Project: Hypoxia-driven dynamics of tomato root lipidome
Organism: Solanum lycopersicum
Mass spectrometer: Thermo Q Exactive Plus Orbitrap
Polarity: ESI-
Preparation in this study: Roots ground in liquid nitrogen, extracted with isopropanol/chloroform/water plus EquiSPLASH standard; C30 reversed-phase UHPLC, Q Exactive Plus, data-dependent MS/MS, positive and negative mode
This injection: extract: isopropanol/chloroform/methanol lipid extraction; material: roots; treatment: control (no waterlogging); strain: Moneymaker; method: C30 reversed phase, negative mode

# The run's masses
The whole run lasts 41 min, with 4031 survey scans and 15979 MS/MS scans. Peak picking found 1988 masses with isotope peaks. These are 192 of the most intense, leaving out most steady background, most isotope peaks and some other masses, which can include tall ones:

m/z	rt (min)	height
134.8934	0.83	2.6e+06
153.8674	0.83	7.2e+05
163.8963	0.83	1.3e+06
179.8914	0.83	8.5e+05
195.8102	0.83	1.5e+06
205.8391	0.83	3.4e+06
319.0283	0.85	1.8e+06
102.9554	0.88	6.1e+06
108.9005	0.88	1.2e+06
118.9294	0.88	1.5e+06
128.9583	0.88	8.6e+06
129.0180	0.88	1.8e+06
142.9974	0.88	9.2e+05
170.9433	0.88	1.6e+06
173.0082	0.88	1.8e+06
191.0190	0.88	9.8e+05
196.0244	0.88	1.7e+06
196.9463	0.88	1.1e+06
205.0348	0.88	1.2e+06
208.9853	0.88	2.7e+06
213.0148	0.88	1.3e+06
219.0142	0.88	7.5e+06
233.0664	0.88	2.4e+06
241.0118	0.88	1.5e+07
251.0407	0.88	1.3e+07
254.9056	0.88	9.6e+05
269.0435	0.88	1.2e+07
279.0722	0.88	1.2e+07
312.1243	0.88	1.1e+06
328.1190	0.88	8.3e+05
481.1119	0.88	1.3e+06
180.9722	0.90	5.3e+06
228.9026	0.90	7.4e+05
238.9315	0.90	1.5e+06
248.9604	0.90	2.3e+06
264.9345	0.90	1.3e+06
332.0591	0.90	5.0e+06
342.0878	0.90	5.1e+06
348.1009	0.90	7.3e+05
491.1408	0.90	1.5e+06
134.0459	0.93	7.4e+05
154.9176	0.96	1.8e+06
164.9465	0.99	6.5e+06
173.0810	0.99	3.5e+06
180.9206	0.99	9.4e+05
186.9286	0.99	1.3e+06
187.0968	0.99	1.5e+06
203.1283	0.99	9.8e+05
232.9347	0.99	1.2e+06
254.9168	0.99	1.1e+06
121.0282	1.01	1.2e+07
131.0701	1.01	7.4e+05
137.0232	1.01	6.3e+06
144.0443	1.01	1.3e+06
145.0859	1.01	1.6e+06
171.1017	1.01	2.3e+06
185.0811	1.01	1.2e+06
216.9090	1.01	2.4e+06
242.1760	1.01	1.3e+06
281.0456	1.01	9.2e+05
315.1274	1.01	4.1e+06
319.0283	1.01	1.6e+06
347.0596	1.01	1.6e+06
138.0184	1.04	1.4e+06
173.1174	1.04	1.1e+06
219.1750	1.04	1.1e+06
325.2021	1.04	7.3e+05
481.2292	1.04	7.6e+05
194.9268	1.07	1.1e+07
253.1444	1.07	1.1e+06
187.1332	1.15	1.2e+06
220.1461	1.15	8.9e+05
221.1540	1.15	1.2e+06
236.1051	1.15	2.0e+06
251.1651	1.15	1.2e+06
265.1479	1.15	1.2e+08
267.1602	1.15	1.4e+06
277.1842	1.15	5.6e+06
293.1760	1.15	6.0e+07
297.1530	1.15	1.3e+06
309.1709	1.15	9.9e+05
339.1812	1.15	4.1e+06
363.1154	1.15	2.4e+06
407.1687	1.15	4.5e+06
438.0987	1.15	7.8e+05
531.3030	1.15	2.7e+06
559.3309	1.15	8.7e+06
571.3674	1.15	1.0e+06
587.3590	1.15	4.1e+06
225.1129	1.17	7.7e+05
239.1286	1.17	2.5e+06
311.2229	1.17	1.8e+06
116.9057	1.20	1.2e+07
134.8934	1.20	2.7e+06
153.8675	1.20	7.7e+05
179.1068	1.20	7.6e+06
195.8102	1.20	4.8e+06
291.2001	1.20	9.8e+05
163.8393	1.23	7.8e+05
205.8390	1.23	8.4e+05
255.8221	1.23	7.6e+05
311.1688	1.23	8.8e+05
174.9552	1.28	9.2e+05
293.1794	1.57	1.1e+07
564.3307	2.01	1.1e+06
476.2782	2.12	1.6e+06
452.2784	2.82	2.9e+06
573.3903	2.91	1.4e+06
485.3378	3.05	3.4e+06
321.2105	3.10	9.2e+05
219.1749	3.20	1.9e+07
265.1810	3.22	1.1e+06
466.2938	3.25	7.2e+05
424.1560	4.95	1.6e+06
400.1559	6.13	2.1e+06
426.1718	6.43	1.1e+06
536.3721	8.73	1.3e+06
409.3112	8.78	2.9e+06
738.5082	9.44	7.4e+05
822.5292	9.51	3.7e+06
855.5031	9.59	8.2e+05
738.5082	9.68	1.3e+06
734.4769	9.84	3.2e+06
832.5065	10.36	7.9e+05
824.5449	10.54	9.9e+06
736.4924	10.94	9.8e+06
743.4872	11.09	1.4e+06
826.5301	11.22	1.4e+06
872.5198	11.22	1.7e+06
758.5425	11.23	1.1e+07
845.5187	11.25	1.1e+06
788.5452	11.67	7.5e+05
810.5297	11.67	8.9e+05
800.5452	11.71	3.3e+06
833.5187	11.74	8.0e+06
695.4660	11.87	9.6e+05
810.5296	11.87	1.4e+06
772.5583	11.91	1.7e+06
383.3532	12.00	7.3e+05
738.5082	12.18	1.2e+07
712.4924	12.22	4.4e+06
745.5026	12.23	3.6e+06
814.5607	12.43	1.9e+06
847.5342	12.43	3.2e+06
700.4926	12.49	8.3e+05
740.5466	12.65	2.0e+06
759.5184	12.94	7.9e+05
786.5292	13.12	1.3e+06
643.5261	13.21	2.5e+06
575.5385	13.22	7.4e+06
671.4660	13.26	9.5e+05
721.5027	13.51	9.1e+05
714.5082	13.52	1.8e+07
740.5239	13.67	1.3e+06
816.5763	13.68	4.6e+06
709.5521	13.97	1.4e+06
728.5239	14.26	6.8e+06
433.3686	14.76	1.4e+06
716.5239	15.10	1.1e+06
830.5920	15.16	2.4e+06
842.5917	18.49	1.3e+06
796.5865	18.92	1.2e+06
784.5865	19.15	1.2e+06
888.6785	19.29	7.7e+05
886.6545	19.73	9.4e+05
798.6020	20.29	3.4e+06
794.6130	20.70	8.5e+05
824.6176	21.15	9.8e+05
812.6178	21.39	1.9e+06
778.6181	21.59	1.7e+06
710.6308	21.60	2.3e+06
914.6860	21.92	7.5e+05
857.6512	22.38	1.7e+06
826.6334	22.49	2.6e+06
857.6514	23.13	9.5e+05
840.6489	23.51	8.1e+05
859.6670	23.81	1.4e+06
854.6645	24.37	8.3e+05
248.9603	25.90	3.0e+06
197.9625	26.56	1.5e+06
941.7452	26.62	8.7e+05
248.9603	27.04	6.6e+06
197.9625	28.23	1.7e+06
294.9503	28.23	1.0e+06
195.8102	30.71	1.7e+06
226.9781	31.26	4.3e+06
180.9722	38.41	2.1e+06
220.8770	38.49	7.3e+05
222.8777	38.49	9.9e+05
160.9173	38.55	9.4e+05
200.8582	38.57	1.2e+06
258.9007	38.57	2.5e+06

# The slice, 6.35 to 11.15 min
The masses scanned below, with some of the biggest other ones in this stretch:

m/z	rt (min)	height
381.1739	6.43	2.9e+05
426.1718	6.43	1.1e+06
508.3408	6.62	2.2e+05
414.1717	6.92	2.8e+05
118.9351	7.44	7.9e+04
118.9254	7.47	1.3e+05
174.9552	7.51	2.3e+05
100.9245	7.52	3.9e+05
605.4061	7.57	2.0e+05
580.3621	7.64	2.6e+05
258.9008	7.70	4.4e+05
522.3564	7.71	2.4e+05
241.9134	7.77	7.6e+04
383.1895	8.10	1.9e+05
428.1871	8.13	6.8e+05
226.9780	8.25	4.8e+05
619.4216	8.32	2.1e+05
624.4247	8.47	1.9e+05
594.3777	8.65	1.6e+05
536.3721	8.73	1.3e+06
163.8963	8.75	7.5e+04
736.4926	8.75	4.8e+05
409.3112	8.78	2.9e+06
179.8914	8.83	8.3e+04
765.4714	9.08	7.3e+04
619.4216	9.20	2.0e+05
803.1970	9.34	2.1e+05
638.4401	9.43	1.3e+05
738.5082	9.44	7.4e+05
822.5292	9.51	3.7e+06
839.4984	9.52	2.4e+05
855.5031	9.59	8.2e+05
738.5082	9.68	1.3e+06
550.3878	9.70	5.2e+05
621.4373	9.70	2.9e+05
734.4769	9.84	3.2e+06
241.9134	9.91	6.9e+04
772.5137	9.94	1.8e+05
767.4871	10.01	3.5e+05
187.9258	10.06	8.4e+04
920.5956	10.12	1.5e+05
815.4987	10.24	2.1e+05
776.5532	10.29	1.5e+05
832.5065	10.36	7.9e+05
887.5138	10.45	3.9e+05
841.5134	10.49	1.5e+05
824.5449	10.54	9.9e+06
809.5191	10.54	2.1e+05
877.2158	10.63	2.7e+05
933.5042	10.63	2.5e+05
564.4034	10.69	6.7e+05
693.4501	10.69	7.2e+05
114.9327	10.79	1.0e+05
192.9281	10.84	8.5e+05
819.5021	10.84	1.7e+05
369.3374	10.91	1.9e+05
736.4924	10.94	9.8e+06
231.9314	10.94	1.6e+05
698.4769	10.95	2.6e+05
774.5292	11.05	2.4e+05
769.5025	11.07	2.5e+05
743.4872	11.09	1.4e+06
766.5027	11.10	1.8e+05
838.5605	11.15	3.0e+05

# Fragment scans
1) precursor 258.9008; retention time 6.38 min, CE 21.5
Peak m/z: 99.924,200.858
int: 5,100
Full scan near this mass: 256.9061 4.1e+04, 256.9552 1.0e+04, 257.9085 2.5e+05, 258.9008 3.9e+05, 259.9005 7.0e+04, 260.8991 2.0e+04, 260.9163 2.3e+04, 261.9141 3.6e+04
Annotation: Likely inorganic or metal-containing ion. This scan alone may not settle the call. Estimated probability 0.78.

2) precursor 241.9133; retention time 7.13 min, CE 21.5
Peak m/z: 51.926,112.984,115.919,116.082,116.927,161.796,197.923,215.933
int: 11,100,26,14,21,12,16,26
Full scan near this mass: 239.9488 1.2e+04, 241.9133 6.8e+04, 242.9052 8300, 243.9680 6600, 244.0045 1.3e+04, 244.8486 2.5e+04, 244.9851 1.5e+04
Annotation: Likely inorganic or metal-containing ion. Estimated probability 0.80.

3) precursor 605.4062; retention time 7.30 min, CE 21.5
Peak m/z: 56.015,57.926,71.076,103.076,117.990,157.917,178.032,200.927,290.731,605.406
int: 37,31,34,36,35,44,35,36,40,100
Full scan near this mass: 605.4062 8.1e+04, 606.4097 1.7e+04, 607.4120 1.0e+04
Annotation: Ion formula probably C35H57O8-. This scan alone may not settle the call. Much of the strong signal is not assigned to this ion.

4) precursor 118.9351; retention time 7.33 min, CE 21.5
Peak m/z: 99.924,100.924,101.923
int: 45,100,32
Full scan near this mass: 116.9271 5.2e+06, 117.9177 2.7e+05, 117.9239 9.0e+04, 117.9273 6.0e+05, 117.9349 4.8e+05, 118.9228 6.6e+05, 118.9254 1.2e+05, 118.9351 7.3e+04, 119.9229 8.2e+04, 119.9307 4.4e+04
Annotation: Likely inorganic or metal-containing ion. This scan alone may not settle the call. Estimated probability 0.78. The spectrum may be mixed.

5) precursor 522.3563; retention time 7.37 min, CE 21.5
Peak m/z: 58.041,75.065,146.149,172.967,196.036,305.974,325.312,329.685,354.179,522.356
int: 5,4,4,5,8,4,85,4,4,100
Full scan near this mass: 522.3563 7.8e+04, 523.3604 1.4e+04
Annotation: Likely formula C26H54NO7P ([M-H]-, ion C26H53NO7P-). Estimated probability 0.81. Class: Glycerophospholipids. This scan alone may not settle the call.
Peak assignments: 325.312 C21H41O2- | 522.356 C26H53NO7P- precursor

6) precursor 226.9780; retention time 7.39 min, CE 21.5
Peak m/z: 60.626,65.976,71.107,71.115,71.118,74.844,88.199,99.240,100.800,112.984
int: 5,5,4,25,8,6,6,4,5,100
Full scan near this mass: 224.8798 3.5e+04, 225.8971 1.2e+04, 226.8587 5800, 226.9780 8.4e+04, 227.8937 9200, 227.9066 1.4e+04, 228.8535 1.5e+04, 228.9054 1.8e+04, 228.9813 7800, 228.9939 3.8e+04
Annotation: Likely inorganic or metal-containing ion. This scan alone may not settle the call. Estimated probability 0.78.

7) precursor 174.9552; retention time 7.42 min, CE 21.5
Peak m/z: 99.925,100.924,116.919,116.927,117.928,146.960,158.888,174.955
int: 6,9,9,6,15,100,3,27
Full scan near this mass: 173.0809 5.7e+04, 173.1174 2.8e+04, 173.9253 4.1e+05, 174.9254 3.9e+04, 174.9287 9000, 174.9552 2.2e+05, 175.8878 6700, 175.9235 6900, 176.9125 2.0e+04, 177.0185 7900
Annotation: Likely inorganic or metal-containing ion. Estimated probability 0.80.

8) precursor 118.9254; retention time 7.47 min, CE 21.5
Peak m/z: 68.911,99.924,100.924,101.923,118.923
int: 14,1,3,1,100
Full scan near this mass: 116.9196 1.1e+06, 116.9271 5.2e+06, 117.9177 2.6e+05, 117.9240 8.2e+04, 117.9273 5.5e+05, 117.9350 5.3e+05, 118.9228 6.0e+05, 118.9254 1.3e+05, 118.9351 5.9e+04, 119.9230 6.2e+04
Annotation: Likely inorganic or metal-containing ion. Estimated probability 0.80.

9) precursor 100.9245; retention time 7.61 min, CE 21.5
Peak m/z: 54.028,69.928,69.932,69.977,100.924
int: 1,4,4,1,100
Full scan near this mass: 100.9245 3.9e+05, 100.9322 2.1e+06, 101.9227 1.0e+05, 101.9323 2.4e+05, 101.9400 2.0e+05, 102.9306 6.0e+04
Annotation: Likely inorganic or metal-containing ion. Estimated probability 0.65. The spectrum may be mixed.

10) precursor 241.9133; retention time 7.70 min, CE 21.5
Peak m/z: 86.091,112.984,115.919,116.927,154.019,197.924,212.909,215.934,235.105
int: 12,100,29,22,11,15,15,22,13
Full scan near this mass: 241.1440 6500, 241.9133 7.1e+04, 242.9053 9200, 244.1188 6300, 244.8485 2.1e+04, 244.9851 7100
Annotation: Likely inorganic or metal-containing ion. Estimated probability 0.80.

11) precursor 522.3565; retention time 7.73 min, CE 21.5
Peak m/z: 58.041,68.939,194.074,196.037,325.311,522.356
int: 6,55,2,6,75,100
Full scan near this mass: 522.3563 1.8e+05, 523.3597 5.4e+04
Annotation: Level 3: LPE 21:0 | C26H54NO7P | [M-H]-.
Peak assignments: 196.037 C5H11NO5P- | 325.311 C21H41O2- | 522.356 C26H53NO7P- precursor

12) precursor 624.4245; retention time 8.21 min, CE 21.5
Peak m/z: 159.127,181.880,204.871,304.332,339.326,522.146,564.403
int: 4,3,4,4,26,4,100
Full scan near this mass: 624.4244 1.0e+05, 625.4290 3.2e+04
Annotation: lysophosphatidylcholine; LPC 22:0; C30H62NO7P; [M+HCOO]-.
Peak assignments: 339.326 C22H43O2- | 564.403 C29H59NO7P- (C2H4O2 lost)

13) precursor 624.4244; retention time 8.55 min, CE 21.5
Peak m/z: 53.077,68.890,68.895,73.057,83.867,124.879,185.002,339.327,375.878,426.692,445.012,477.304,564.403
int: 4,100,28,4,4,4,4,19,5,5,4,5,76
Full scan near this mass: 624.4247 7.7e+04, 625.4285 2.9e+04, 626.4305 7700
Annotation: Level 3: LPC 22:0 | C30H62NO7P | [M+HCOO]-. Branching and the place of the chain on the backbone are not determined.
Peak assignments: 339.327 C22H43O2- | 564.403 C29H59NO7P- (C2H4O2 lost)

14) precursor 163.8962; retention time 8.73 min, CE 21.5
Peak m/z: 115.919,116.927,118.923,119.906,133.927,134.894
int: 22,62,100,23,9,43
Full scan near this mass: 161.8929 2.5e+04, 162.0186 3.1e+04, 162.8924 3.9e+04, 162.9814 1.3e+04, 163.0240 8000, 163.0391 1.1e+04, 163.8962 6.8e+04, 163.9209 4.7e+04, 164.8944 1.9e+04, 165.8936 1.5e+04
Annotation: Likely inorganic or metal-containing ion. Estimated probability 0.80.

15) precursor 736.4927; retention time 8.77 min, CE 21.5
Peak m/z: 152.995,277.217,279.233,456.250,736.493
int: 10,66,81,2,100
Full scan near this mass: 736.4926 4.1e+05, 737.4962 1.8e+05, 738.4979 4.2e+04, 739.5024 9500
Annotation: Likely formula C41H72NO8P ([M-H]-, ion C41H71NO8P-). Estimated probability 0.99. Class: Glycerophospholipids.
Peak assignments: 152.995 C3H6O5P- | 277.217 C18H29O2- | 279.233 C18H31O2- | 736.493 C41H71NO8P- precursor

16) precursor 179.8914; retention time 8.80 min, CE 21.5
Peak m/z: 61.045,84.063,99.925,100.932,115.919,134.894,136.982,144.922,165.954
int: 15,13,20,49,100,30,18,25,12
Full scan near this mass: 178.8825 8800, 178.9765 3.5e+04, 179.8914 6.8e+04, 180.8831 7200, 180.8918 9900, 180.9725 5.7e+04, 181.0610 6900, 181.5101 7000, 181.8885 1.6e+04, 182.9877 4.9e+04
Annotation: Likely inorganic or metal-containing ion. Estimated probability 0.80.

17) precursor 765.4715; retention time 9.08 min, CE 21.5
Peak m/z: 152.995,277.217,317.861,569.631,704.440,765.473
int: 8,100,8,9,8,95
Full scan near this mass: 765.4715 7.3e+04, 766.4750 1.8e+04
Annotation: The fragments point to phosphatidylglycerol (or its isomer BMP): PG 18:3_18:3, C42H71O10P, [M-H]-. Chain lengths come from the fragments; sn-positions and double-bond positions are open.
Peak assignments: 277.217 C18H29O2- | 765.473 C42H70O10P- precursor

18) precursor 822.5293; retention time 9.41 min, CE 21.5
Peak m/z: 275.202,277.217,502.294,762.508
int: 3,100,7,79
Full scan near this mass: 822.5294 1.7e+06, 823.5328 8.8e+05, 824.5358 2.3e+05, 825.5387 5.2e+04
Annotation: Level 3: PC 18:3_18:3 | C44H76NO8P | [M+HCOO]-. Double-bond positions are not determined.
Peak assignments: 277.217 C18H29O2- | 502.294 C25H45NO7P- | 762.508 C43H73NO8P- (C2H4O2 lost)

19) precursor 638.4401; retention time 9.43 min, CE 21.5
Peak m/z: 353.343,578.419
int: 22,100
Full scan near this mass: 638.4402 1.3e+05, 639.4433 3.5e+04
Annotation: LPC 23:0, C31H64NO7P, [M+HCOO]-; lysophosphatidylcholine by its class-specific fragments. The spectrum gives chain length, not branching or attachment site.
Peak assignments: 353.343 C23H45O2- | 578.419 C30H61NO7P- (C2H4O2 lost)

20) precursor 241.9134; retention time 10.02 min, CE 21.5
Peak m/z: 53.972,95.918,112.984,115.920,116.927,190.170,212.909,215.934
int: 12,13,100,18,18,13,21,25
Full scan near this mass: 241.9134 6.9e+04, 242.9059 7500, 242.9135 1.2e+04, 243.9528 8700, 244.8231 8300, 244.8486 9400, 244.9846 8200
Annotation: Likely inorganic or metal-containing ion. Estimated probability 0.80.

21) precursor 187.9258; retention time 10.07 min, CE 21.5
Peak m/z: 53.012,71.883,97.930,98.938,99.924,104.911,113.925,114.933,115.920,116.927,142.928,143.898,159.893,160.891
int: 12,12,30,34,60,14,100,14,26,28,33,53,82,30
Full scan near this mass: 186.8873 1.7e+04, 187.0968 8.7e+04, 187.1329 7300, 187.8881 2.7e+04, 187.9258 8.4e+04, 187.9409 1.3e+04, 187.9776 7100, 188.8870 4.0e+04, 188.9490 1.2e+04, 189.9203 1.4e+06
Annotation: Likely inorganic or metal-containing ion. Estimated probability 0.80.

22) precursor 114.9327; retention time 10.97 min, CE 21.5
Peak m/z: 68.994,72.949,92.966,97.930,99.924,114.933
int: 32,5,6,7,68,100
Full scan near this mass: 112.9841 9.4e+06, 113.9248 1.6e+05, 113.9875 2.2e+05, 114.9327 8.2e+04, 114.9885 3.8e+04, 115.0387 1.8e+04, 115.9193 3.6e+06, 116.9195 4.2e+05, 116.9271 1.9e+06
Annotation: Likely inorganic or metal-containing ion. This scan alone may not settle the call. Estimated probability 0.78.

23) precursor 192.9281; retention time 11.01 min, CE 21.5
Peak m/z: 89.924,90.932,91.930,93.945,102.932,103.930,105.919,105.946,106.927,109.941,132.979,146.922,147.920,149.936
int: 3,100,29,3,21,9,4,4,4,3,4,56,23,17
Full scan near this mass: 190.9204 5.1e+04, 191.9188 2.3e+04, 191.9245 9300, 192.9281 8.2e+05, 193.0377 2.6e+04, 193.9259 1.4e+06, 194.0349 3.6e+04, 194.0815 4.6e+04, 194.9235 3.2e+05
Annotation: Likely inorganic or metal-containing ion. Estimated probability 0.80.

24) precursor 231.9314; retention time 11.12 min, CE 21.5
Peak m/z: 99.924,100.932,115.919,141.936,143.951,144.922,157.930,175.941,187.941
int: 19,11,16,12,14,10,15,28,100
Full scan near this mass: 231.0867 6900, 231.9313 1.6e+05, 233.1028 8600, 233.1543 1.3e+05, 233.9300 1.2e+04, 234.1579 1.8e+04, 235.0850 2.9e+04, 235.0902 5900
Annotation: Likely inorganic or metal-containing ion. Estimated probability 0.80.

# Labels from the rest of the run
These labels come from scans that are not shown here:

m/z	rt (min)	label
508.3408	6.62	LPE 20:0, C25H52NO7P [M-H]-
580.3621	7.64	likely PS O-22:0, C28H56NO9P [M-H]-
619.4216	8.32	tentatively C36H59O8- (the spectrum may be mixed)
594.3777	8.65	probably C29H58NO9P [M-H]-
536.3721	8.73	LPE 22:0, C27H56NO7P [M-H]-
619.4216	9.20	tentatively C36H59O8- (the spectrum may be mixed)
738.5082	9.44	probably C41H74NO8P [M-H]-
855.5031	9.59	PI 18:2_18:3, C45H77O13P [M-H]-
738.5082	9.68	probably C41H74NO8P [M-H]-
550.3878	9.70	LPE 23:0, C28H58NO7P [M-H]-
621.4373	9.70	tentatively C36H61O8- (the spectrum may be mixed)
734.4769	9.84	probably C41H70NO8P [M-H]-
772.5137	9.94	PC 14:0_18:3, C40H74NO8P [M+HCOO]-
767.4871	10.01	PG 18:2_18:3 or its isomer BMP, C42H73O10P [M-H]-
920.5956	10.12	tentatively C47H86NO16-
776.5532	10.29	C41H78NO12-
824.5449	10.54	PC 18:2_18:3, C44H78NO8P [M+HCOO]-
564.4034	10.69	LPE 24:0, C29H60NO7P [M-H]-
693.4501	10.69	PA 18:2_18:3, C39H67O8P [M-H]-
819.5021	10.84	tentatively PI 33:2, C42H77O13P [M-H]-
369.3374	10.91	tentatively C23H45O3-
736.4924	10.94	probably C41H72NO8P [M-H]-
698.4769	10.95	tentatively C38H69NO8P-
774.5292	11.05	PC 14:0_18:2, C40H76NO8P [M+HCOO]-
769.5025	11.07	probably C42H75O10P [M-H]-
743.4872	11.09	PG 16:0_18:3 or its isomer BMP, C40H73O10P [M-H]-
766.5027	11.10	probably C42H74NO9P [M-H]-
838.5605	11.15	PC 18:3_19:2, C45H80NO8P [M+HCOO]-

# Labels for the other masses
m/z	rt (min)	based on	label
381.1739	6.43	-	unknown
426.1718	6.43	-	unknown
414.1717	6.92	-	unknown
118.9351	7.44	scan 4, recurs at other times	probably an inorganic or metal-containing ion (perhaps background, or a peak's tail)
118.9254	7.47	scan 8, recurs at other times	probably an inorganic or metal-containing ion (perhaps background, or a peak's tail)
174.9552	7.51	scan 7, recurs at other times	probably an inorganic or metal-containing ion (perhaps background, or a peak's tail)
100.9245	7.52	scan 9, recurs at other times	probably an inorganic or metal-containing ion (perhaps background, or a peak's tail)
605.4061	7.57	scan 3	tentatively C35H57O8- (the spectrum may be mixed)
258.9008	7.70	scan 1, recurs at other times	probably an inorganic or metal-containing ion (perhaps background, or a peak's tail)
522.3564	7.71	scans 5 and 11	LPE 21:0, C26H54NO7P [M-H]-
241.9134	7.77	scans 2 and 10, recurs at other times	probably an inorganic or metal-containing ion (perhaps background, or a peak's tail)
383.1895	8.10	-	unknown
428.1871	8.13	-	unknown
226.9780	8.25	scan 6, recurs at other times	probably an inorganic or metal-containing ion (perhaps background, or a peak's tail)
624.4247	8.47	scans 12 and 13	LPC 22:0, C30H62NO7P [M+HCOO]-
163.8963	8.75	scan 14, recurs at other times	probably an inorganic or metal-containing ion (perhaps background, or a peak's tail)
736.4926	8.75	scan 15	probably C41H72NO8P [M-H]-
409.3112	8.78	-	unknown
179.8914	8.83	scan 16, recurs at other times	probably an inorganic or metal-containing ion (perhaps background, or a peak's tail)
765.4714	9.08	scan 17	PG 18:3_18:3 or its isomer BMP, C42H71O10P [M-H]-
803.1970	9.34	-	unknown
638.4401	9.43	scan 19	LPC 23:0, C31H64NO7P [M+HCOO]-
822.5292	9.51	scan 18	PC 18:3_18:3, C44H76NO8P [M+HCOO]-
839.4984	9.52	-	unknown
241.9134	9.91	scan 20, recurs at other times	probably an inorganic or metal-containing ion (perhaps background, or a peak's tail)
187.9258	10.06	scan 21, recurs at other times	probably an inorganic or metal-containing ion (perhaps background, or a peak's tail)
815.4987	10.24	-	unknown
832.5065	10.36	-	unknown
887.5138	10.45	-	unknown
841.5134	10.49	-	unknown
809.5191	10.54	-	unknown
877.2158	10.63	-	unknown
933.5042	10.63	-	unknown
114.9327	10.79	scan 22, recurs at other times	probably an inorganic or metal-containing ion (perhaps background, or a peak's tail)
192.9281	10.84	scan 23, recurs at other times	probably an inorganic or metal-containing ion (perhaps background, or a peak's tail)
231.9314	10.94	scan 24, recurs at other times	probably an inorganic or metal-containing ion (perhaps background, or a peak's tail)